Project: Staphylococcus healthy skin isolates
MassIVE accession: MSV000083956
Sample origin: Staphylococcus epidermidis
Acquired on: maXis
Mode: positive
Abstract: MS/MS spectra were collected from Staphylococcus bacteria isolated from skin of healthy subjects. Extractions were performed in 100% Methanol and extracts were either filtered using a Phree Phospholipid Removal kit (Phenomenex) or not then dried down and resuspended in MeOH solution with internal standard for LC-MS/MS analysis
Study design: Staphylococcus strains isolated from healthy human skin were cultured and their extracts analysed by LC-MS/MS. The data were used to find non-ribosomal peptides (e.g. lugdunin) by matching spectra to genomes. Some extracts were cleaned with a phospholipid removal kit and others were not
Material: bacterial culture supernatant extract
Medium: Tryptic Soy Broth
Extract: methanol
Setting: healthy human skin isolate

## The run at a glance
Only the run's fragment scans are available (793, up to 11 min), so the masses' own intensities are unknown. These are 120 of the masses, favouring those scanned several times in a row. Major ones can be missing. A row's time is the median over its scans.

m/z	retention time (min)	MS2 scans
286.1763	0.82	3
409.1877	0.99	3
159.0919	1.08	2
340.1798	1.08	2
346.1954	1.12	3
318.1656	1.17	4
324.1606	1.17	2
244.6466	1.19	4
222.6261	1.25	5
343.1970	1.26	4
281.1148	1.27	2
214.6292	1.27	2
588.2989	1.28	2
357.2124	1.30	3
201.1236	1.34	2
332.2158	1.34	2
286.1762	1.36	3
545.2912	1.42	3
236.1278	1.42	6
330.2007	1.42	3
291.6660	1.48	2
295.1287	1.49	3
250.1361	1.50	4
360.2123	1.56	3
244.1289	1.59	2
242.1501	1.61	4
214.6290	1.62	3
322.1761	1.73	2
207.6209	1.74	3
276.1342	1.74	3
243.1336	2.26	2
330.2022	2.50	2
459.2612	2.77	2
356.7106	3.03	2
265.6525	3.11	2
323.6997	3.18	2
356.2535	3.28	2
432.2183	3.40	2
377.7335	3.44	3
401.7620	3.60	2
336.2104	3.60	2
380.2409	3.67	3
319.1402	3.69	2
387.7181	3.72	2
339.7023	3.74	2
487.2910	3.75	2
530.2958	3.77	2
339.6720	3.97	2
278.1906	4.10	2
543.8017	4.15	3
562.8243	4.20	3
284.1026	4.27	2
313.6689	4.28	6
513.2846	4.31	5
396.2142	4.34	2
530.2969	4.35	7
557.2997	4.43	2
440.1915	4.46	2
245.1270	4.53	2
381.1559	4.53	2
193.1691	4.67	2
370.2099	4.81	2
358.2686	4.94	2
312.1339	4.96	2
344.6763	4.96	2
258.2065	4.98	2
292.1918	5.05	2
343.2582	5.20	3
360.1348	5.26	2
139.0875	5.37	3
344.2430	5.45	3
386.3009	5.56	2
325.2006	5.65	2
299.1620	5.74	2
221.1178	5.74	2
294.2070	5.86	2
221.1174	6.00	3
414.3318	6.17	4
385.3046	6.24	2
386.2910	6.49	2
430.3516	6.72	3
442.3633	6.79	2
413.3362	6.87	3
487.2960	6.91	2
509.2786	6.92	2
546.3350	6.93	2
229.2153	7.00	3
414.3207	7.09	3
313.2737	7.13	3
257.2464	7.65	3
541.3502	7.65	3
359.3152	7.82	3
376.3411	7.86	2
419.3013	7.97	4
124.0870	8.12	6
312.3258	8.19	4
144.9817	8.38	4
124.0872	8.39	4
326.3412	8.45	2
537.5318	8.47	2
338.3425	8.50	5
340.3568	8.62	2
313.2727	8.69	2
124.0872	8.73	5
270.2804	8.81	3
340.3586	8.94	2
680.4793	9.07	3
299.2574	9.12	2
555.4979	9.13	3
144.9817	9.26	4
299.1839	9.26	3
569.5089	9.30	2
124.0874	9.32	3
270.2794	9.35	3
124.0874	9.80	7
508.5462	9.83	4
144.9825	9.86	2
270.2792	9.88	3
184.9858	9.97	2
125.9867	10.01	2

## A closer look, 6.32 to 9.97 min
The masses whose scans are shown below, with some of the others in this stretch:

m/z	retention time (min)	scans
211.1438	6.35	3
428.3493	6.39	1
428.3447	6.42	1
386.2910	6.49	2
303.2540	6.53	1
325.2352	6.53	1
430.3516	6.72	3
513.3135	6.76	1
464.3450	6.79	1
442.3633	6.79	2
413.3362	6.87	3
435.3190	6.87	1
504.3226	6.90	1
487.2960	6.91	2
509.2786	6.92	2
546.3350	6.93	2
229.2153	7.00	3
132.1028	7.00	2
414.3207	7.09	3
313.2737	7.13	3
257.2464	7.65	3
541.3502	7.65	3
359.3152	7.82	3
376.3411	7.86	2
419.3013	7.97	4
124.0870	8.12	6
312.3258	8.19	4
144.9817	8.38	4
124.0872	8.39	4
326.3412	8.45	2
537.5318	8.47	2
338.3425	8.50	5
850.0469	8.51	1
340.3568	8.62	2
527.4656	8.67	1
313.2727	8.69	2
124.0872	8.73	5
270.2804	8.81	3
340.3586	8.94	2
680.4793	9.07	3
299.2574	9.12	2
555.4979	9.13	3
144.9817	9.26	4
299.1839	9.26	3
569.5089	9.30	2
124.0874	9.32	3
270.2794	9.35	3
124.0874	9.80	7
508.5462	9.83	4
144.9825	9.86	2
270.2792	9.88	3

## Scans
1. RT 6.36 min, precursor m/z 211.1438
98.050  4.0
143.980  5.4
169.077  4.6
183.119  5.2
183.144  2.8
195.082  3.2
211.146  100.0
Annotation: The ion is C11H19N2O2+. A better scan would help confirm this.

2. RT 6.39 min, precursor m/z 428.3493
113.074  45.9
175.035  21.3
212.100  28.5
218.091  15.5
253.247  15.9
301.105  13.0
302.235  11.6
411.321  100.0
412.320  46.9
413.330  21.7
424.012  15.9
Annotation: Ion formula probably C23H46N3O4+. A better scan would help confirm this.

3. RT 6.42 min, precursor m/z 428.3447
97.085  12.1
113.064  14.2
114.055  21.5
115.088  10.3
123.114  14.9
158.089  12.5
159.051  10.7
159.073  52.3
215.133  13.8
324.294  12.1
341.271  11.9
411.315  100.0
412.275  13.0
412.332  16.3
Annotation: Ion formula probably C23H46N3O4+. A better scan would help confirm this.

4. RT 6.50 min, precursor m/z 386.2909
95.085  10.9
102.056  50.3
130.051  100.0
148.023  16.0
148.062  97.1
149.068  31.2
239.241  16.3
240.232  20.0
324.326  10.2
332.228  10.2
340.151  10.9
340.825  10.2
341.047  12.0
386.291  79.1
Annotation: [M+H]+ of C21H39NO5; probably N-Palmitoyl glutamic acid, CCCCCCCCCCCCCCCC(=O)NC(CCC(=O)O)C(=O)O or a near isomer.

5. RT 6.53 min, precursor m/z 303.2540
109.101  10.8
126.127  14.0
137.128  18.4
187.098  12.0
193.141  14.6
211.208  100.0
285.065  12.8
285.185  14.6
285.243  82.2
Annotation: The ion is C17H35O4+. A better scan would help confirm this. Some main peaks are unassigned, so the spectrum may be mixed.

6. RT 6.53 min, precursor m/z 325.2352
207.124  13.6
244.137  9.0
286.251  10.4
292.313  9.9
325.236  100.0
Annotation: The ion is C17H34NaO4+. This ion alone may not settle the call.

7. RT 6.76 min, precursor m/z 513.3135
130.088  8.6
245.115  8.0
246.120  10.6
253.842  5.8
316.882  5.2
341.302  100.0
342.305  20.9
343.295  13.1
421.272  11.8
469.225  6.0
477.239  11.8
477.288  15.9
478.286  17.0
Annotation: Tentatively the lipid LPG 18:0 (C24H49O9P, [M+H]+). A better scan would help confirm this. Confidence 0.56.
Peak formulas, by exact mass:
421.272: C21H42O6P+
341.302: C21H41O3+

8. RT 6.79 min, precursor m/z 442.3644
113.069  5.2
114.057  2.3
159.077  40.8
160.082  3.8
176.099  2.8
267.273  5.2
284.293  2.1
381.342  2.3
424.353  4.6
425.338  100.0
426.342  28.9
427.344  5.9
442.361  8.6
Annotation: Likely formula C24H47N3O4 ([M+H]+, ion C24H48N3O4+). Confidence 0.96. Likely class: Carboxylic acids and derivatives.
Structure candidates for C24H47N3O4 [M+H]+, most likely first:
5-(carbamoylamino)-2-(octadecanoylamino)pentanoic acid, CCCCCCCCCCCCCCCCCC(=O)NC(CCCNC(N)=O)C(=O)O (in silico) (0.15)
other (0.85)
Peak formulas, by exact mass:
442.361: precursor
425.338: C24H45N2O4+
424.353: C24H46N3O3+
159.077: C6H11N2O3+
113.069: C5H9N2O+

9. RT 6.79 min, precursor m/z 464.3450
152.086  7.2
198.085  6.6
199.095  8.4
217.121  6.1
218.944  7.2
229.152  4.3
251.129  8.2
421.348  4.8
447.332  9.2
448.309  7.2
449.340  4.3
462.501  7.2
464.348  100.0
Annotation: Comes out with scan 8, and together they fit one molecule, C24H47N3O4, as [M+H]+ there and [M+Na]+ here. That would make the ion C24H47N3NaO4+.
Peak formulas, by exact mass:
464.348: precursor
448.309: C23H43N3NaO4+
251.129: C14H19O4+

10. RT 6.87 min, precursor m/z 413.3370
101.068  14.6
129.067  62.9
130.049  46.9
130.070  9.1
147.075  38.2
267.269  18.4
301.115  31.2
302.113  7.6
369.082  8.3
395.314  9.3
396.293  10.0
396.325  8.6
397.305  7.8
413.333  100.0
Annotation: [M+H]+ of C23H44N2O4; probably N-Stearoyl glutamine, CCCCCCCCCCCCCCCCCC(=O)NC(CCC(N)=O)C(=O)O or a near isomer. Confidence 0.75. Likely class: Carboxylic acids and derivatives.
Structure candidates for C23H44N2O4 [M+H]+, most likely first:
N-Stearoyl glutamine, CCCCCCCCCCCCCCCCCC(=O)NC(CCC(N)=O)C(=O)O (0.43)
5-amino-4-(octadecanoylamino)-5-oxopentanoic acid, CCCCCCCCCCCCCCCCCC(=O)NC(CCC(=O)O)C(N)=O (0.06)
CCCCCCCCCCCCCC(=O)NC(CCC(N)=O)C(=O)OC(C)CC (0.06)
other (0.45)
Peak formulas, by exact mass:
413.333: precursor
397.305: C22H41N2O4+
267.269: C18H35O+
147.075: C5H11N2O3+
130.049: C5H8NO3+
129.067: C5H9N2O2+

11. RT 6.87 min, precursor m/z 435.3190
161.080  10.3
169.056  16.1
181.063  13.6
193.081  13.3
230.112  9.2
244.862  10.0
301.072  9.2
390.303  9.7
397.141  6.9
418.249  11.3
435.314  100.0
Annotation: Appears at about the same time as scan 10, and the two masses fit one molecule, C23H44N2O4, as [M+H]+ there and [M+Na]+ here. [M+Na]+ of C23H44N2O4; a weak lead is N-Stearoyl glutamine, CCCCCCCCCCCCCCCCCC(=O)NC(CCC(N)=O)C(=O)O or something close to it. This ion alone may not settle the call. Confidence 0.69.
Peak formulas, by exact mass:
435.314: precursor
193.081: C9H14NaO3+
169.056: C5H10N2NaO3+
161.080: C7H13O4+

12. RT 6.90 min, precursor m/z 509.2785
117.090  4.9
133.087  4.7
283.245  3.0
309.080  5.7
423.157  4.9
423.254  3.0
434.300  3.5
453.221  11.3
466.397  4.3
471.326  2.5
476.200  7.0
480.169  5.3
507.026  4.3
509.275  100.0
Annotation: Ion formula probably C29H43NaO4P+. This ion alone may not settle the call.

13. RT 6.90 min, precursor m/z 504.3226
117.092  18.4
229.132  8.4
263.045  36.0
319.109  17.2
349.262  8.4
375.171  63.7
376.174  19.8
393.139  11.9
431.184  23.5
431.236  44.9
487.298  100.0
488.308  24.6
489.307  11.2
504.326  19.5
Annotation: Ion formula probably C29H47NO4P+. Confidence 0.57.
Structure candidates for C29H43O4P [M+NH4]+, most likely first:
CC(C)(C)c1cc2c(c(C(C)(C)C)c1)OP(=O)(O)Oc1c(cc(C(C)(C)C)cc1C(C)(C)C)C2 (0.47)
other (0.53)
Peak formulas, by exact mass:
504.326: precursor
487.298: C29H44O4P+
431.236: C25H36O4P+
375.171: C21H28O4P+
319.109: C17H20O4P+
263.045: C13H12O4P+

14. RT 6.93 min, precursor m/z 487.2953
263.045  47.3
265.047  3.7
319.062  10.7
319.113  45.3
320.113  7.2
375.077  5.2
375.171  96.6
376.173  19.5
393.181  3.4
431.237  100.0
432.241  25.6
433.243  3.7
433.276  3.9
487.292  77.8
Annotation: [M+H]+ of C29H43O4P; best candidate, uncertain: CC(C)(C)c1cc2c(c(C(C)(C)C)c1)OP(=O)(O)Oc1c(cc(C(C)(C)C)cc1C(C)(C)C)C2. Confidence 0.55.
Structure candidates for C29H43O4P [M+H]+, most likely first:
CC(C)(C)c1cc2c(c(C(C)(C)C)c1)OP(=O)(O)Oc1c(cc(C(C)(C)C)cc1C(C)(C)C)C2 (0.55)
COP1(=O)Oc2c(cc(C(C)(C)C)cc2C(C)(C)C)-c2cc(C(C)(C)C)cc(C(C)(C)C)c2O1 (0.03)
CC(C)(C)c1cc(C(C)(C)C)c2cc1Cc1cc(c(C(C)(C)C)cc1C(C)(C)C)OP(=O)(O)O2 (0.03)
other (0.39)
Peak formulas, by exact mass:
487.292: precursor
431.237: C25H36O4P+
375.171: C21H28O4P+
319.113: C17H20O4P+
263.045: C13H12O4P+

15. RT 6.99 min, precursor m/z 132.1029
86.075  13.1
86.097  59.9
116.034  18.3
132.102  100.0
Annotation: Ion formula probably C6H14NO2+. Confidence 0.54.
Structure candidates for C6H13NO2 [M+H]+, most likely first:
Isoleucine, CCC(C)C(N)C(=O)O (0.23)
other (0.77)
Peak formulas, by exact mass:
132.102: precursor
86.097: C5H12N+

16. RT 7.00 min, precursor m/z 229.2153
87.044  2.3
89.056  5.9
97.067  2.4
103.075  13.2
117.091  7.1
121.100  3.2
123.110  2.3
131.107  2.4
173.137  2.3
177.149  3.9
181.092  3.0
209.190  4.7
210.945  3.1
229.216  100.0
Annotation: Likely formula C14H28O2 ([M+H]+, ion C14H29O2+).

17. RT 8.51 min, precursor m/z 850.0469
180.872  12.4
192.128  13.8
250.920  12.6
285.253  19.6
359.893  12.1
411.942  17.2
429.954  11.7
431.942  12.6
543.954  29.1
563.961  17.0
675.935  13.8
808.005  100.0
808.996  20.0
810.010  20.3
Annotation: Losses from the precursor: C3H6 to 808.005. Formula: undetermined. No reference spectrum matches.

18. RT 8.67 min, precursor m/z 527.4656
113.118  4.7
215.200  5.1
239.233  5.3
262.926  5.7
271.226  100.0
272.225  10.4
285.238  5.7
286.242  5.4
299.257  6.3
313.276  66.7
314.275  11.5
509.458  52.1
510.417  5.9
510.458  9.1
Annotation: Ion formula probably C32H63O5+.
Peak formulas, by exact mass:
509.458: C32H61O4+
313.276: C19H37O3+
299.257: C18H35O3+
271.226: C16H31O3+
215.200: C13H27O2+

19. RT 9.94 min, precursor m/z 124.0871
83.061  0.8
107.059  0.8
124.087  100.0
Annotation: The ion is C6H10N3+. Confidence 0.99.
Peak formulas, by exact mass:
124.087: precursor
107.059: C6H7N2+
83.061: C4H7N2+

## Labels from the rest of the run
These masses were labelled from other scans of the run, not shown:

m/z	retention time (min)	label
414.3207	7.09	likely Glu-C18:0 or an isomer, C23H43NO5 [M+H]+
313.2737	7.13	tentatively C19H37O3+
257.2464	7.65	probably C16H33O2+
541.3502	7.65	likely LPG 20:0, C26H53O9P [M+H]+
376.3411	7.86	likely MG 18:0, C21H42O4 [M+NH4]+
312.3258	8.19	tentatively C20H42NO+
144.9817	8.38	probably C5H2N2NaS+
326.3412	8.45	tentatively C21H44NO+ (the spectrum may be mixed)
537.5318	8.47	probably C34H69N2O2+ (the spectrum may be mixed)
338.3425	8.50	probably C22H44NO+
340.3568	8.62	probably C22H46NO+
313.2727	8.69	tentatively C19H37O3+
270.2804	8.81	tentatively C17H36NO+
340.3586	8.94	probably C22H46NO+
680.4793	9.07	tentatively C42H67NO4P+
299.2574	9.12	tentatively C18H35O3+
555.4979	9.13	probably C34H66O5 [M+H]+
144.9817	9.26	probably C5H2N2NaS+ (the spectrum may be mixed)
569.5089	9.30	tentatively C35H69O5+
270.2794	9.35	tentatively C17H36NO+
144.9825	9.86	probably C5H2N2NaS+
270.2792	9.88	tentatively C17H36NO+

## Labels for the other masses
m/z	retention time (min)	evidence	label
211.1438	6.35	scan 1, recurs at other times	probably C11H19N2O2+ (perhaps background, or a peak's tail)
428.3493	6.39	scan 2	tentatively C23H46N3O4+
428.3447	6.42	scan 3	tentatively C23H46N3O4+
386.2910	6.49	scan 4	likely N-Palmitoyl glutamic acid or an isomer, C21H39NO5 [M+H]+
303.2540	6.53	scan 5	probably C17H35O4+ (the spectrum may be mixed)
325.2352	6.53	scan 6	probably C17H34NaO4+
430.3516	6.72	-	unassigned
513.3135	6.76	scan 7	tentatively LPG 18:0, C24H49O9P [M+H]+
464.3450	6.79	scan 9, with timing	probably [M+Na]+ of the molecule that gives 442.3633 (C24H47N3O4)
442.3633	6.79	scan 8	probably C24H47N3O4 [M+H]+
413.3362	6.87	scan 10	likely N-Stearoyl glutamine or an isomer, C23H44N2O4 [M+H]+
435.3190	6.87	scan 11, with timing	probably [M+Na]+ of the molecule that gives 413.3362 (likely N-Stearoyl glutamine or an isomer)
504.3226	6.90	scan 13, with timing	probably [M+NH4]+ of the molecule that gives 487.2960 (C29H43O4P), usually a lab contaminant
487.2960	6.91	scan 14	tentatively CC(C)(C)c1cc2c(c(C(C)(C)C)c1)OP(=O)(O)Oc1c(cc(C(C)(C)C)cc1C(C)(C)C)C2, C29H43O4P [M+H]+, usually a lab contaminant
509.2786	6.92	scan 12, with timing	probably [M+Na]+ of the molecule that gives 487.2960 (C29H43O4P), usually a lab contaminant
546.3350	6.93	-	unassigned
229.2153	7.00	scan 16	probably C14H28O2 [M+H]+
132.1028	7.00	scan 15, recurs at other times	tentatively C6H14NO2+ (perhaps background, or a peak's tail)
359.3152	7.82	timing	probably [M+H]+ of the molecule that gives 376.3411 (likely MG 18:0)
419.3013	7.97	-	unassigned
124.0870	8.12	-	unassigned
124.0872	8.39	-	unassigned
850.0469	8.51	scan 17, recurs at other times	unassigned (perhaps background, or a peak's tail)
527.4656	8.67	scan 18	tentatively C32H63O5+
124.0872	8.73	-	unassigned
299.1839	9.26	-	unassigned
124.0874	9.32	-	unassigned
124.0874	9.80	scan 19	C6H10N3+
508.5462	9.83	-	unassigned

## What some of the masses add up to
- At 6.79 min, 2 masses probably come from one molecule, C24H47N3O4: 442.3633 [M+H]+ and 464.3450 [M+Na]+.
- At 6.87 min, 2 masses probably come from one molecule, likely N-Stearoyl glutamine or an isomer (C23H44N2O4): 413.3362 [M+H]+ and 435.3190 [M+Na]+.
- At 6.91 min, 3 masses probably come from one molecule, tentatively CC(C)(C)c1cc2c(c(C(C)(C)C)c1)OP(=O)(O)Oc1c(cc(C(C)(C)C)cc1C(C)(C)C)C2 (C29H43O4P), usually a lab contaminant: 487.2960 [M+H]+, 509.2786 [M+Na]+ and 504.3226 [M+NH4]+.
- At 7.86 min, 2 masses probably come from one molecule, likely MG 18:0 (C21H42O4): 376.3411 [M+NH4]+ and 359.3152 [M+H]+.